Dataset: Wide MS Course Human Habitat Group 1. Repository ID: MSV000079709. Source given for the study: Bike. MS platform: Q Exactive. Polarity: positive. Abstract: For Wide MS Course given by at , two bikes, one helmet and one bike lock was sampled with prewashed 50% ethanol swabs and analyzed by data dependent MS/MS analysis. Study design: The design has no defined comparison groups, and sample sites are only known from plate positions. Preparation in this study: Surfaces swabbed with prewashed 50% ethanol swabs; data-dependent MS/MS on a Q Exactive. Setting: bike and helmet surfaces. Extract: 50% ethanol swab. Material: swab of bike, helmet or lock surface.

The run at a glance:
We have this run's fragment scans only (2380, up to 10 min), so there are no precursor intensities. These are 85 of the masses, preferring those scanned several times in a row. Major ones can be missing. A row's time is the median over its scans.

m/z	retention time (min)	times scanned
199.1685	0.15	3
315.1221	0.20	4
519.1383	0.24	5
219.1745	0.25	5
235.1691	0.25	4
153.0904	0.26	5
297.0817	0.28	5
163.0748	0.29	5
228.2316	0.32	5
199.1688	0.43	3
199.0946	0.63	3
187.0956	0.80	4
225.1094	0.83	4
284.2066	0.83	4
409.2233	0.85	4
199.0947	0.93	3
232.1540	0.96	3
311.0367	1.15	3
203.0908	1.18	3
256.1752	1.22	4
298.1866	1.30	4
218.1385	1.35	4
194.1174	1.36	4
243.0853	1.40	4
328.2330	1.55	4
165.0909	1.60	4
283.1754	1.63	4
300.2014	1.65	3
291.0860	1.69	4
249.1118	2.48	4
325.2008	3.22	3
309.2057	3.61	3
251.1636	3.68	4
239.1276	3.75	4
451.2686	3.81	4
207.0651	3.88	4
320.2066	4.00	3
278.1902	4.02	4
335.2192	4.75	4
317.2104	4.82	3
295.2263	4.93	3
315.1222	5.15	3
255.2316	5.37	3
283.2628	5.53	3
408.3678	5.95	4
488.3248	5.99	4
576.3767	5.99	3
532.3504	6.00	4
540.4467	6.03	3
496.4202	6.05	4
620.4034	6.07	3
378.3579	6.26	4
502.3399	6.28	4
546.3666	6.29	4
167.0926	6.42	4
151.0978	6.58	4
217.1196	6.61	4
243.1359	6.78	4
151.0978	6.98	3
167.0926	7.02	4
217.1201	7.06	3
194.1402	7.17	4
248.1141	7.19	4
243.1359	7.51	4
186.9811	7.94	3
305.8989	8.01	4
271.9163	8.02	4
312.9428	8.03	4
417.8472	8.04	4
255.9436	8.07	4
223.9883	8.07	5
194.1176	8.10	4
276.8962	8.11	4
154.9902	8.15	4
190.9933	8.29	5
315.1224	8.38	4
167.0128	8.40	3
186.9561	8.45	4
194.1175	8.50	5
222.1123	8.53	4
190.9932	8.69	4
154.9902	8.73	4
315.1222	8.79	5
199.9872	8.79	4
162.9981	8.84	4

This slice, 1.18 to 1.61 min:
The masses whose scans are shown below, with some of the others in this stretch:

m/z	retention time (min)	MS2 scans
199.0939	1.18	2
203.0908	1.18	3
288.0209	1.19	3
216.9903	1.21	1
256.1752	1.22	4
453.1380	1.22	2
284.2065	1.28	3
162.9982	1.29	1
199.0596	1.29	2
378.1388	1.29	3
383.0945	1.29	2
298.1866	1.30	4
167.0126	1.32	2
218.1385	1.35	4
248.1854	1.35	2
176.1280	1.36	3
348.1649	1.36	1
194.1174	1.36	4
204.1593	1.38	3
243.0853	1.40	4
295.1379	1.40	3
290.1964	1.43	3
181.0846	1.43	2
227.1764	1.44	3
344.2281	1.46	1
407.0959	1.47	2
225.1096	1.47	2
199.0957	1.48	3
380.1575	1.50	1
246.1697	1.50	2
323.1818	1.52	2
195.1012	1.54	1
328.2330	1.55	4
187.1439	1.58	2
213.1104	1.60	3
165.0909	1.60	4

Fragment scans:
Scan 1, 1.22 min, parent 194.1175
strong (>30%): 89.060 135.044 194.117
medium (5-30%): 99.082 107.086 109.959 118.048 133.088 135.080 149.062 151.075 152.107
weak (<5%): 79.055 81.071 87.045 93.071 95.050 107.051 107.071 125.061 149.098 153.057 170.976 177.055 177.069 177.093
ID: The ion is C11H16NO2+. Confidence 0.99.
Assigned peaks: 194.117 = C11H16NO2+ precursor; 152.107 = C9H14NO+ (loss of C2H2O); 151.075 = C9H11O2+ (loss of C2H5N); 135.080 = C9H11O+ (loss of C2H5NO); 135.044 = C8H7O2+ (loss of C3H9N); 107.086 = C8H11+ (loss of C3H5NO2); 87.045 = C4H7O2+ (loss of C7H9N)

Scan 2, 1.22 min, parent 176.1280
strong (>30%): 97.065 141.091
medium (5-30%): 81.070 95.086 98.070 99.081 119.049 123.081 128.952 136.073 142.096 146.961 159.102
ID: Ion C8H18NO3+, likely [M+NH4]+ of C8H14O3; structure open. Confidence 0.95.
Assigned peaks: 159.102 = C8H15O3+ (loss of NH3); 141.091 = C8H13O2+ (loss of H2O + NH3); 123.081 = C8H11O+ (loss of 2 H2O + NH3); 99.081 = C6H11O+ (loss of C2H7NO2); 97.065 = C6H9O+; 95.086 = C7H11+; 81.070 = C6H9+
Ranked candidates for C8H14O3 [M+NH4]+: 5-ethyl-5-[(1R)-1-hydroxyethyl]oxolan-2-one, CCC1(C(C)O)CCC(=O)O1 0.05; 4-ethyl-5-oxohexanoic acid, CCC(CCC(=O)O)C(C)=O 0.05; 6-(1-hydroxyethyl)-5-methyloxan-2-one, CC(O)C1OC(=O)CCC1C 0.04; none of these 0.86

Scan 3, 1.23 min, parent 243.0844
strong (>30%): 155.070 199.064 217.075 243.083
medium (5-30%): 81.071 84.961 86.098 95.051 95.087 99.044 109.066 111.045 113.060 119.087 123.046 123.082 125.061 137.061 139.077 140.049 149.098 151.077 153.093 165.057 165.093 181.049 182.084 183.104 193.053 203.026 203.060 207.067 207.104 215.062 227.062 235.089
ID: Low-mass fragments fit 113.060 C6H9O2+, 99.044 C5H7O2+.

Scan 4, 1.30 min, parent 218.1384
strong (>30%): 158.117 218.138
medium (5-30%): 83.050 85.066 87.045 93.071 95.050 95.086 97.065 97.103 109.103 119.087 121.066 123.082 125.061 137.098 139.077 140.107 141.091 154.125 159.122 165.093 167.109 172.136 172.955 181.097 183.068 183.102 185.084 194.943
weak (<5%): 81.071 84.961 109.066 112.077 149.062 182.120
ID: The ion is C10H20NO4+. Confidence 1.00.
Assigned peaks: 218.138 = C10H20NO4+ precursor; 183.102 = C10H15O3+ (loss of H2O + NH3); 158.117 = C8H16NO2+ (loss of C2H4O2); 141.091 = C8H13O2+ (loss of C2H7NO2); 140.107 = C8H14NO+ (loss of C2H6O3); 112.077 = C6H10NO+ (loss of C4H10O3); 97.065 = C6H9O+ (loss of C4H11NO3); 95.086 = C7H11+ (loss of C3H9NO4); 95.050 = C6H7O+; 87.045 = C4H7O2+ (loss of C6H13NO2)

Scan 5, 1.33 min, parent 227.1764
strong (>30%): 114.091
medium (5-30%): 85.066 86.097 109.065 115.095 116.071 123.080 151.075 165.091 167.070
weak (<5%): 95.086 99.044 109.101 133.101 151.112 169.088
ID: The ion is C12H23N2O2+. Confidence 0.92.
Assigned peaks: 151.112 = C10H15O+ (loss of C2H8N2O); 133.101 = C10H13+; 123.080 = C8H11O+ (loss of C4H12N2O); 116.071 = C5H10NO2+ (loss of C7H13N); 114.091 = C6H12NO+ (loss of C6H11NO); 109.101 = C8H13+ (loss of C4H10N2O2); 109.065 = C7H9O+ (loss of C5H14N2O); 99.044 = C5H7O2+ (loss of C7H16N2); 95.086 = C7H11+ (loss of C5H12N2O2); 86.097 = C5H12N+ (loss of C7H11NO2)

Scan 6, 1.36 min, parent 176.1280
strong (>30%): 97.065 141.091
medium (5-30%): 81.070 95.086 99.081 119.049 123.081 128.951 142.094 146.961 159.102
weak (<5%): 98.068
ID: Ion C8H18NO3+, likely [M+NH4]+ of C8H14O3; structure open. Confidence 0.96.
Assigned peaks: 159.102 = C8H15O3+ (loss of NH3); 141.091 = C8H13O2+ (loss of H2O + NH3); 123.081 = C8H11O+ (loss of 2 H2O + NH3); 99.081 = C6H11O+ (loss of C2H7NO2); 97.065 = C6H9O+; 95.086 = C7H11+; 81.070 = C6H9+
Ranked candidates for C8H14O3 [M+NH4]+: 5-ethyl-5-[(1R)-1-hydroxyethyl]oxolan-2-one, CCC1(C(C)O)CCC(=O)O1 0.05; 4-ethyl-5-oxohexanoic acid, CCC(CCC(=O)O)C(C)=O 0.05; 6-(1-hydroxyethyl)-5-methyloxan-2-one, CC(O)C1OC(=O)CCC1C 0.04; none of these 0.86

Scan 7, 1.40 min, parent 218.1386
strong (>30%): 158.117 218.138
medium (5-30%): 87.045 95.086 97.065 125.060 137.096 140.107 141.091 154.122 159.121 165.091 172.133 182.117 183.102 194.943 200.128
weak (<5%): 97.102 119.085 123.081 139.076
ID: The ion is C10H20NO4+. Confidence 1.00.
Assigned peaks: 218.138 = C10H20NO4+ precursor; 200.128 = C10H18NO3+ (loss of H2O); 183.102 = C10H15O3+ (loss of H2O + NH3); 172.133 = C9H18NO2+ (loss of CH2O2); 165.091 = C10H13O2+ (loss of 2 H2O + NH3); 158.117 = C8H16NO2+ (loss of C2H4O2); 154.122 = C9H16NO+ (loss of CH2O2 + H2O); 141.091 = C8H13O2+ (loss of C2H7NO2); 140.107 = C8H14NO+ (loss of C2H6O3); 139.076 = C8H11O2+; 137.096 = C9H13O+; 125.060 = C7H9O2+; 123.081 = C8H11O+; 119.085 = C9H11+; 97.102 = C7H13+ (loss of C3H7NO4); 97.065 = C6H9O+ (loss of C4H11NO3); 95.086 = C7H11+ (loss of C3H9NO4); 87.045 = C4H7O2+ (loss of C6H13NO2)

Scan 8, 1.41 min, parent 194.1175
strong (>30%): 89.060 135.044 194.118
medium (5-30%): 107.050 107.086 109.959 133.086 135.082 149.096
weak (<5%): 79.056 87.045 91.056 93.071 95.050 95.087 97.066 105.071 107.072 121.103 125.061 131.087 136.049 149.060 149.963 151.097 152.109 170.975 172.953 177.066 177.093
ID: The ion is C11H16NO2+. Confidence 0.99.
Assigned peaks: 194.118 = C11H16NO2+ precursor; 149.096 = C10H13O+ (loss of CH3NO); 149.060 = C9H9O2+ (loss of C2H7N); 135.044 = C8H7O2+ (loss of C3H9N); 107.086 = C8H11+ (loss of C3H5NO2); 107.050 = C7H7O+ (loss of C4H9NO)

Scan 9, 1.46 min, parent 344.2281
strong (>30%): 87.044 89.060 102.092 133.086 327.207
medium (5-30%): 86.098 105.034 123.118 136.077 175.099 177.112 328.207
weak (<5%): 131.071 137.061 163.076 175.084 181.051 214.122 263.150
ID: The ion is C14H34NO8+. Confidence 1.00. Class: Organooxygen compounds.
Assigned peaks: 263.150 = C12H23O6+; 177.112 = C8H17O4+; 175.099 = C11H13NO+•; 163.076 = C10H11O2+; 137.061 = C8H9O2+; 133.086 = C6H13O3+; 131.071 = C6H11O3+; 123.118 = C9H15+; 105.034 = C7H5O+; 89.060 = C4H9O2+; 87.044 = C4H7O2+

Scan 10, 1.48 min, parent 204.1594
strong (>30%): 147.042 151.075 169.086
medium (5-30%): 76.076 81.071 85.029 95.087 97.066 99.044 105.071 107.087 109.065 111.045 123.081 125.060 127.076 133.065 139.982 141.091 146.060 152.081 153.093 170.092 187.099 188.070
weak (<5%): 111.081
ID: Tentative composition C10H22NO3+. Much of the strong signal is not assigned to this ion.

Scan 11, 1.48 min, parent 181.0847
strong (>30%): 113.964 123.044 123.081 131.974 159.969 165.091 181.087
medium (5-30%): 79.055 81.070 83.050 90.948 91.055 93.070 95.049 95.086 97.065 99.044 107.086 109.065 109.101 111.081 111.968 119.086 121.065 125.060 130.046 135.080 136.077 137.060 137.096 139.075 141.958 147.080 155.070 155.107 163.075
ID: Tentative composition C10H13O3+. Confidence 0.67.
Assigned peaks: 181.087 = C10H13O3+ precursor; 163.075 = C10H11O2+ (loss of H2O); 155.070 = C8H11O3+ (loss of C2H2); 139.075 = C8H11O2+ (loss of C2H2O); 137.096 = C9H13O+ (loss of CO2); 137.060 = C8H9O2+ (loss of C2H4O); 135.080 = C9H11O+ (loss of CH2O2); 125.060 = C7H9O2+ (loss of C3H4O); 123.081 = C8H11O+ (loss of C2H2O2); 123.044 = C7H7O2+ (loss of C3H6O); 121.065 = C8H9O+ (loss of C2H4O2); 119.086 = C9H11+ (loss of CH2O3); 111.081 = C7H11O+ (loss of C3H2O2); 109.101 = C8H13+ (loss of C2O3); 109.065 = C7H9O+ (loss of C3H4O2); 107.086 = C8H11+ (loss of C2H2O3); 99.044 = C5H7O2+ (loss of C5H6O); 97.065 = C6H9O+ (loss of C4H4O2); 95.086 = C7H11+ (loss of C3H2O3); 95.049 = C6H7O+ (loss of C4H6O2); 93.070 = C7H9+ (loss of C3H4O3); 91.055 = C7H7+ (loss of C3H6O3); 83.050 = C5H7O+ (loss of C5H6O2); 81.070 = C6H9+ (loss of C4H4O3); 79.055 = C6H7+ (loss of C4H6O3)

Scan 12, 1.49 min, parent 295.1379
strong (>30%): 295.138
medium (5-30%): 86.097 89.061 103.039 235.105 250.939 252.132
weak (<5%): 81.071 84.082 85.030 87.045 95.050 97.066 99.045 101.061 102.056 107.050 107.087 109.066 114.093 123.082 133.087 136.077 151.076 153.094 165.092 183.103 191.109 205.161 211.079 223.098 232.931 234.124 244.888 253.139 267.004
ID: Losses from the precursor: HNCO to 252.132. Low-mass fragments fit 151.076 C9H11O2+, 103.039 C4H7O3+, 86.097 C5H12N+, 81.071 C6H9+. Possible markers: 86.097 (leucine or isoleucine immonium).

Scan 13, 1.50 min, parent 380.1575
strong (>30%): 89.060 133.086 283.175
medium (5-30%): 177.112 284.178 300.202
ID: Tentatively O=S(=O)(O)OCCOCCOCCOCCOCCOCCO (C12H26O10S, [M+NH4]+). Confidence 0.63. Class: Organic sulfuric acids and derivatives.
Assigned peaks: 283.175 = C12H27O7+ (loss of H3NO3S); 177.112 = C8H17O4+; 133.086 = C6H13O3+; 89.060 = C4H9O2+
Ranked candidates for C12H26O10S [M+NH4]+: O=S(=O)(O)OCCOCCOCCOCCOCCOCCO 0.63; none of these 0.37

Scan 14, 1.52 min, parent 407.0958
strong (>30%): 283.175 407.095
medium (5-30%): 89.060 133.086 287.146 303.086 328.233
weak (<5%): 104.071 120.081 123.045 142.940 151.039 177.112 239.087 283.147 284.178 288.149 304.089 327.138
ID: Appears at about the same time as scan 13, and together they fit one molecule, C12H26O10S, as [M+NH4]+ there and [M+2Na-H]+ here. Going by this scan only: Low-mass fragments fit 133.086 C6H13O3+, 120.081 C8H10N+, 104.071 C4H10NO2+, 89.060 C4H9O2+. Possible markers: 133.086 (polyethylene glycol unit), 89.060 (polyethylene glycol unit).

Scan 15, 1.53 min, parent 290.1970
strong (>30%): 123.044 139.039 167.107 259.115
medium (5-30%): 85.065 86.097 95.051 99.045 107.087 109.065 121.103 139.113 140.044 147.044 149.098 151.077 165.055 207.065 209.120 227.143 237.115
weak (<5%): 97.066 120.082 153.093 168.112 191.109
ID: Low-mass fragments fit 86.097 C5H12N+, 85.065 C5H9O+.

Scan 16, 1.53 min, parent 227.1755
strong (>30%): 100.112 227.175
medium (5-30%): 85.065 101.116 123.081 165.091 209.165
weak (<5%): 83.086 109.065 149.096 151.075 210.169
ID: Ion C12H23N2O2+, likely [M+H]+ of C12H22N2O2; structure open. Confidence 0.78.
Assigned peaks: 227.175 = C12H23N2O2+ precursor; 209.165 = C12H21N2O+ (loss of H2O); 149.096 = C10H13O+; 123.081 = C8H11O+ (loss of C4H12N2O); 109.065 = C7H9O+ (loss of C5H14N2O); 100.112 = C6H14N+ (loss of C6H9NO2); 85.065 = C5H9O+ (loss of C7H14N2O); 83.086 = C6H11+ (loss of C6H12N2O2)
Ranked candidates for C12H22N2O2 [M+H]+: 1,8-diazacyclotetradecane-2,7-dione, O=C1CCCCC(=O)NCCCCCCN1 0.36; none of these 0.64

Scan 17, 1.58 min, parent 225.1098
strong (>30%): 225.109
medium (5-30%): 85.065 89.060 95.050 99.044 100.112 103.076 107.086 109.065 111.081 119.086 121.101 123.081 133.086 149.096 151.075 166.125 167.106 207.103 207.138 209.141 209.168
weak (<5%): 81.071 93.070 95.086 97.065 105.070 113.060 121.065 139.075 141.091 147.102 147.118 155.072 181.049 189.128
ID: Ion C10H18NaO4+, likely [M+Na]+ of C10H18O4; structure open. Confidence 0.76.
Assigned peaks: 225.109 = C10H18NaO4+ precursor; 167.106 = C10H15O2+; 151.075 = C9H11O2+; 149.096 = C10H13O+; 147.102 = C7H15O3+ (loss of C3H3NaO); 141.091 = C8H13O2+ (loss of C2H5NaO2); 139.075 = C8H11O2+; 133.086 = C6H13O3+ (loss of C4H5NaO); 123.081 = C8H11O+; 121.101 = C9H13+; 121.065 = C8H9O+; 119.086 = C9H11+; 113.060 = C6H9O2+ (loss of C4H9NaO2); 111.081 = C7H11O+ (loss of C3H7NaO3); 109.065 = C7H9O+; 107.086 = C8H11+; 105.070 = C8H9+; 103.076 = C5H11O2+ (loss of C5H7NaO2); 99.044 = C5H7O2+ (loss of C5H11NaO2); 97.065 = C6H9O+ (loss of C4H9NaO3); 95.086 = C7H11+ (loss of C3H7NaO4); 95.050 = C6H7O+; 93.070 = C7H9+; 89.060 = C4H9O2+ (loss of C6H9NaO2); 85.065 = C5H9O+ (loss of C5H9NaO3)

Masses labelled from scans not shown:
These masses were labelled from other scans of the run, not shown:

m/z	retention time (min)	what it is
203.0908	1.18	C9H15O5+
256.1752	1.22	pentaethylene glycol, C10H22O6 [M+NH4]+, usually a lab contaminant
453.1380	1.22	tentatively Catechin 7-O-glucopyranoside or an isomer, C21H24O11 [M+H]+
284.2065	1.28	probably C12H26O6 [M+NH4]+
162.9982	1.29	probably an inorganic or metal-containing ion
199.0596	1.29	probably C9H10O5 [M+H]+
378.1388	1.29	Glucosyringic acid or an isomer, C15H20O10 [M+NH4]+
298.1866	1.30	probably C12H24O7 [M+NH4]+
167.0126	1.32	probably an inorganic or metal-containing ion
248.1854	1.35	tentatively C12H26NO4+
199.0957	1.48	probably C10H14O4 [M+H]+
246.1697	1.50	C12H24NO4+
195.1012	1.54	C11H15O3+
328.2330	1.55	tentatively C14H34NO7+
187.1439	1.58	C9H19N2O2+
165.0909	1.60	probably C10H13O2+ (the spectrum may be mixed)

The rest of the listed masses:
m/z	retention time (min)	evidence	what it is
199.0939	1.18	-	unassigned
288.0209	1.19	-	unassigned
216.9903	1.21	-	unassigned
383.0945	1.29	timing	probably [M+Na]+ of the molecule that gives 378.1388 (Glucosyringic acid or an isomer)
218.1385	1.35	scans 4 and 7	C10H20NO4+
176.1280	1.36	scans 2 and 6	probably C8H14O3 [M+NH4]+
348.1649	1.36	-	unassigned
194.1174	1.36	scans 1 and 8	C11H16NO2+
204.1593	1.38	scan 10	tentatively C10H22NO3+ (the spectrum may be mixed)
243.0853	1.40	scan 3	unassigned
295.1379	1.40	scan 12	unassigned
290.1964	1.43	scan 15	unassigned
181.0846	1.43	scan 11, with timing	probably [M+H-H2O]+ of the molecule that gives 199.0957 (C10H14O4)
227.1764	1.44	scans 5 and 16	probably C12H22N2O2 [M+H]+
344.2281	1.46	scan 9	C14H34NO8+
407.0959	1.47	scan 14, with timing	probably [M+2Na-H]+ of the molecule that gives 380.1575 (tentatively O=S(=O)(O)OCCOCCOCCOCCOCCOCCO), usually a lab contaminant
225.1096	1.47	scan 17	probably C10H18O4 [M+Na]+
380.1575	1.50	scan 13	tentatively O=S(=O)(O)OCCOCCOCCOCCOCCOCCO, C12H26O10S [M+NH4]+, usually a lab contaminant
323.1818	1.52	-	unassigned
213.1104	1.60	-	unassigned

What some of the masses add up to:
- At 1.29 min, 2 masses probably come from one molecule, Glucosyringic acid or an isomer (C15H20O10): 378.1388 [M+NH4]+ and 383.0945 [M+Na]+.
- At 1.48 min, 2 masses probably come from one molecule, C10H14O4: 199.0957 [M+H]+ and 181.0846 [M+H-H2O]+.
- At 1.50 min, 2 masses probably come from one molecule, tentatively O=S(=O)(O)OCCOCCOCCOCCOCCOCCO (C12H26O10S), usually a lab contaminant: 380.1575 [M+NH4]+ and 407.0959 [M+2Na-H]+.